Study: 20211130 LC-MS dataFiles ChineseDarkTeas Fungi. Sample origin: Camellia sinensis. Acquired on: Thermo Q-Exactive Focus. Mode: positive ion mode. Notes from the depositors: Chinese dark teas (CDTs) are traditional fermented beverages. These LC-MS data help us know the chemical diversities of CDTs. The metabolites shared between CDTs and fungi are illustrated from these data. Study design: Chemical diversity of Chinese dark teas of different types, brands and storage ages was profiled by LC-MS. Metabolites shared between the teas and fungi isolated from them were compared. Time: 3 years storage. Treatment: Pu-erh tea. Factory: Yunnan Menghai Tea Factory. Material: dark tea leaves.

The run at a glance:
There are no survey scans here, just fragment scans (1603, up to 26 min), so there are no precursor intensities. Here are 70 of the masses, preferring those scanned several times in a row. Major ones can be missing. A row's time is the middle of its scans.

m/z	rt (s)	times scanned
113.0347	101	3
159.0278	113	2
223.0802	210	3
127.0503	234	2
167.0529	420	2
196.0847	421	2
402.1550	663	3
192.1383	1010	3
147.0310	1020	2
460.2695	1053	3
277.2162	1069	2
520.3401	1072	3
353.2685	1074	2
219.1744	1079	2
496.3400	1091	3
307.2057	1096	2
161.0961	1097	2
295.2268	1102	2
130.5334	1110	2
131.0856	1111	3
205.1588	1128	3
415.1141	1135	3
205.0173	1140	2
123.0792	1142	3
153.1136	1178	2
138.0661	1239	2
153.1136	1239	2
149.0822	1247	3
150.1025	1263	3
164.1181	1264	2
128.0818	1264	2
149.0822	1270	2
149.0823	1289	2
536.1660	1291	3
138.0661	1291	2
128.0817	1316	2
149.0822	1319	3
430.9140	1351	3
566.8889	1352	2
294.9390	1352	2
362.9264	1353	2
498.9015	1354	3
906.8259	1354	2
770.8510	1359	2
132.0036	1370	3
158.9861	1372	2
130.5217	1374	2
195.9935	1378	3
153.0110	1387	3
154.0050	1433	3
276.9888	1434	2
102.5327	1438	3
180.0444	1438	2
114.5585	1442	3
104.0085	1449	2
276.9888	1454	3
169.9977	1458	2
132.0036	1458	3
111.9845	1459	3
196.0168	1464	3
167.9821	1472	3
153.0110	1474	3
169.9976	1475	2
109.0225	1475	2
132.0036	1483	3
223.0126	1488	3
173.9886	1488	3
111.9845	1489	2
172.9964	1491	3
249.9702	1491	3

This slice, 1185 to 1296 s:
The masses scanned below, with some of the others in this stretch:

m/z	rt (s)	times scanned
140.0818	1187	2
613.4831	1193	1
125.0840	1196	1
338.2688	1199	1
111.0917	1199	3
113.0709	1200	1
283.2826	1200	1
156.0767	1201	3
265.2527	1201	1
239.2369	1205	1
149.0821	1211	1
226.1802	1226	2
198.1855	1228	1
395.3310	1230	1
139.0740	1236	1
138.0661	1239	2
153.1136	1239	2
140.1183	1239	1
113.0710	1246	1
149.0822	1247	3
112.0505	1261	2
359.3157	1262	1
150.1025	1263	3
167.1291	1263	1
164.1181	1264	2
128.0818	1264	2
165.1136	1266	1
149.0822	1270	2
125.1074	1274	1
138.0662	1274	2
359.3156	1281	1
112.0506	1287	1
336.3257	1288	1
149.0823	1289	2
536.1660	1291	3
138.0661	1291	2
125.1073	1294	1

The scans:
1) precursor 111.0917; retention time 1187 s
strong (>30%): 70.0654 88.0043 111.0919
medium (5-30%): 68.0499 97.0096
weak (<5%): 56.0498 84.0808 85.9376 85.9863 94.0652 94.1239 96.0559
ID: The ion is C6H11N2+.

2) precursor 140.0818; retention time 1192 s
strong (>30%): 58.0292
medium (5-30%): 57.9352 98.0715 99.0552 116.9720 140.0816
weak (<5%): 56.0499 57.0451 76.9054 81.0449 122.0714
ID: Ion C6H10N3O+, likely [M+H]+ of C6H9N3O; structure open.
Peak assignments:
57.0451: C2H5N2+
58.0292: C2H4NO+
98.0715: C4H8N3+
99.0552: C4H7N2O+
122.0714: C6H8N3+
140.0816: precursor
Candidates for C6H9N3O [M+H]+, with the chance of each:
0.15 2-methoxy-4,6-dimethyl-1,3,5-triazine, COc1nc(C)nc(C)n1
0.85 not listed

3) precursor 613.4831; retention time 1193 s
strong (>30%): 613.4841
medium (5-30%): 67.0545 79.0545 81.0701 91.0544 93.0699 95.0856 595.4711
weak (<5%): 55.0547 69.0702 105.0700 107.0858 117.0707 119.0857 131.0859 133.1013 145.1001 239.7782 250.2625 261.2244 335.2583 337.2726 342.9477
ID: Ion C39H65O5+, likely [M+H]+ of C39H64O5; structure open.
Peak assignments:
55.0547: C4H7+
67.0545: C5H7+
69.0702: C5H9+
79.0545: C6H7+
81.0701: C6H9+
91.0544: C7H7+
93.0699: C7H9+
95.0856: C7H11+
105.0700: C8H9+
107.0858: C8H11+
117.0707: C9H9+
119.0857: C9H11+
131.0859: C10H11+
133.1013: C10H13+
335.2583: C21H35O3+
613.4841: precursor

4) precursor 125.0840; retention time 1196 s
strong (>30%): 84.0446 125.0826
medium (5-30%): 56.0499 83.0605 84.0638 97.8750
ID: Fragments with one fitting formula: 84.0446 C4H6NO+, 83.0605 C4H7N2+, 56.0499 C3H6N+. Commonly read as 84.0446 (glutamate or glutamine fragment), though other structures fit. No formula scored well. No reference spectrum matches.

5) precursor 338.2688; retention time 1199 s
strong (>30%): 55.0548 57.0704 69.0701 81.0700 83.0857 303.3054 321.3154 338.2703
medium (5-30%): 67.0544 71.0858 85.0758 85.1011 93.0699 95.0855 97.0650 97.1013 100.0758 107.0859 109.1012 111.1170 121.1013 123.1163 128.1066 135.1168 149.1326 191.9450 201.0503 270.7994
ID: Tentative composition C20H36NO3+.
Peak assignments:
55.0548: C4H7+
57.0704: C4H9+
67.0544: C5H7+
69.0701: C5H9+
71.0858: C5H11+
81.0700: C6H9+
83.0857: C6H11+
85.1011: C6H13+
93.0699: C7H9+
95.0855: C7H11+
97.0650: C6H9O+
97.1013: C7H13+
100.0758: C5H10NO+
107.0859: C8H11+
109.1012: C8H13+
111.1170: C8H15+
121.1013: C9H13+
123.1163: C9H15+
128.1066: C7H14NO+
135.1168: C10H15+
149.1326: C11H17+
338.2703: precursor

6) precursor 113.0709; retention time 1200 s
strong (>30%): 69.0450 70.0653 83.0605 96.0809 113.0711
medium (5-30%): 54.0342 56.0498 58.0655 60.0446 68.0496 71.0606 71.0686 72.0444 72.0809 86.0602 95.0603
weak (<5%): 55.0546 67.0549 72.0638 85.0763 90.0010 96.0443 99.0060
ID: Ion C5H9N2O+, likely [M+H]+ of C5H8N2O; structure open.
Peak assignments:
54.0342: C3H4N+
55.0546: C4H7+
56.0498: C3H6N+
58.0655: C3H8N+
60.0446: C2H6NO+
68.0496: C4H6N+
69.0450: C3H5N2+
70.0653: C4H8N+
71.0606: C3H7N2+
72.0444: C3H6NO+
83.0605: C4H7N2+
85.0763: C4H9N2+
86.0602: C4H8NO+
95.0603: C5H7N2+
96.0443: C5H6NO+
113.0711: precursor

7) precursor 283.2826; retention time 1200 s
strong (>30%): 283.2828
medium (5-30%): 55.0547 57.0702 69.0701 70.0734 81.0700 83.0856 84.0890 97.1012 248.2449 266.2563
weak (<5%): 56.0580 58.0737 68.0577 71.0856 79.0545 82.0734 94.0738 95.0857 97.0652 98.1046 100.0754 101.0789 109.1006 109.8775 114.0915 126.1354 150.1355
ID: Precursor loses NH3 to 266.2563, H2O + NH3 to 248.2449. Fragments with one fitting formula: 83.0856 C6H11+, 81.0700 C6H9+, 79.0545 C6H7+, 71.0856 C5H11+, 69.0701 C5H9+, 57.0702 C4H9+, 55.0547 C4H7+. No formula scored well. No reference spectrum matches.

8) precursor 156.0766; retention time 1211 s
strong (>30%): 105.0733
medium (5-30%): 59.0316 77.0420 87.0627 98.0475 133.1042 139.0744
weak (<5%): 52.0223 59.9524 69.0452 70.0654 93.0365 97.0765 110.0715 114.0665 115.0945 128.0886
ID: Tentative composition C6H10N3O2+. A better scan would help confirm this. Some main peaks are unassigned, so the spectrum may be mixed.

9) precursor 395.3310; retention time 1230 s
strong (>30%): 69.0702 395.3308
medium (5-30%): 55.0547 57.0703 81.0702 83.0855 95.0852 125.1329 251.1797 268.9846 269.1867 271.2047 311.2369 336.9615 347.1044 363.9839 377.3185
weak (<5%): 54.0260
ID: Ion C28H43O+, likely [M+H]+ of C28H42O; structure open. Likely class: Steroids and steroid derivatives.
Peak assignments:
55.0547: C4H7+
57.0703: C4H9+
69.0702: C5H9+
81.0702: C6H9+
83.0855: C6H11+
95.0852: C7H11+
125.1329: C9H17+
251.1797: C19H23+
311.2369: C22H31O+
395.3308: precursor
Candidates, with the chance of each:
0.34 CC(C)C(C)C=CC(C)C1CC=C2C3=C(CCC21C)C1(C)CCC(O)CC1=CC3 as [M+H]+
0.14 Cerevisterol, CC(C)C(C)C=CC(C)C1CCC2C3=CC(O)C4(O)CC(O)CCC4(C)C3CCC21C as [M+H-2H2O]+
0.52 not listed

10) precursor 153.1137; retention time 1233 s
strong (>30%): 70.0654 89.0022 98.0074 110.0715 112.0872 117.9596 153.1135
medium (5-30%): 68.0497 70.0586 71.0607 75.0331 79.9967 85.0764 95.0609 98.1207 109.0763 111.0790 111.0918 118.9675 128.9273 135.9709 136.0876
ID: The ion is C7H13N4+. A better scan would help confirm this.

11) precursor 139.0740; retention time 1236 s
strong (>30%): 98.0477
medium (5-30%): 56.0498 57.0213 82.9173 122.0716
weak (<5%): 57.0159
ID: Fragments with one fitting formula: 122.0716 C6H8N3+. No formula scored well. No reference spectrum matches.

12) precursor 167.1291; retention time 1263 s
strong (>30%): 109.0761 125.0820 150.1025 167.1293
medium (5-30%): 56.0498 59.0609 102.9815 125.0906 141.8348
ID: The ion is C8H15N4+.
Peak assignments:
56.0498: C3H6N+
59.0609: C2H7N2+
109.0761: C6H9N2+
125.0820: C5H9N4+
150.1025: C8H12N3+
167.1293: precursor

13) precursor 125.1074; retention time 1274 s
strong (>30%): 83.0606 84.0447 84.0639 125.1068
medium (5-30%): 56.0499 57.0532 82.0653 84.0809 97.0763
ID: The ion is C7H13N2+.
Peak assignments:
56.0499: C3H6N+
82.0653: C5H8N+
83.0606: C4H7N2+
84.0809: C5H10N+
97.0763: C5H9N2+
125.1068: precursor

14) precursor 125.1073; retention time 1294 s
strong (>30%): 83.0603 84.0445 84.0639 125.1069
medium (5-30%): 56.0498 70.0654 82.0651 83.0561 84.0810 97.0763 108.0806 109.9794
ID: The ion is C7H13N2+.
Peak assignments:
56.0498: C3H6N+
70.0654: C4H8N+
82.0651: C5H8N+
83.0603: C4H7N2+
84.0810: C5H10N+
97.0763: C5H9N2+
108.0806: C7H10N+
125.1069: precursor

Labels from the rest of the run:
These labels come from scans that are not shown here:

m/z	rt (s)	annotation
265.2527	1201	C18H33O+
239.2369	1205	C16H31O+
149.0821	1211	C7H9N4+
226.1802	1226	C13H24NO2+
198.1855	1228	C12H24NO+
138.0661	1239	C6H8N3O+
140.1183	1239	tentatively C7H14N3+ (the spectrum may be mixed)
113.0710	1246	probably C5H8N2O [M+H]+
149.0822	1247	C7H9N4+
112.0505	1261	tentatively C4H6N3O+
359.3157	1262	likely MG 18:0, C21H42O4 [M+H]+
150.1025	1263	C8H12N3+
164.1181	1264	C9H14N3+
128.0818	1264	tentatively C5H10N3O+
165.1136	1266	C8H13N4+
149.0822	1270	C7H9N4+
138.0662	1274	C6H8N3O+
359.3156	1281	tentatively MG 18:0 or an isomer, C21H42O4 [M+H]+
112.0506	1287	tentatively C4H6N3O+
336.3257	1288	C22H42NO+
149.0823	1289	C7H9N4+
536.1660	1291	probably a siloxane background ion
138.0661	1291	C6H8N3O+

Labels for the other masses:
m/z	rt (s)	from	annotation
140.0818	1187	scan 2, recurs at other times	probably C6H9N3O [M+H]+ (perhaps background, or a peak's tail)
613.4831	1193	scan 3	probably C39H64O5 [M+H]+
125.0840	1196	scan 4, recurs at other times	unlabelled (perhaps background, or a peak's tail)
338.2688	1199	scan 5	tentatively C20H36NO3+
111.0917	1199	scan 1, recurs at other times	probably C6H11N2+ (perhaps background, or a peak's tail)
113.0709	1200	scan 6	probably C5H8N2O [M+H]+
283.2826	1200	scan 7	unlabelled
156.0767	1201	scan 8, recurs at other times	tentatively C6H10N3O2+ (the spectrum may be mixed) (perhaps background, or a peak's tail)
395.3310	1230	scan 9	probably C28H42O [M+H]+
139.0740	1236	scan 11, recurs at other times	unlabelled (perhaps background, or a peak's tail)
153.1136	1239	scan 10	probably C7H13N4+
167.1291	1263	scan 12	C8H15N4+
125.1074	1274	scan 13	C7H13N2+
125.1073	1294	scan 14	C7H13N2+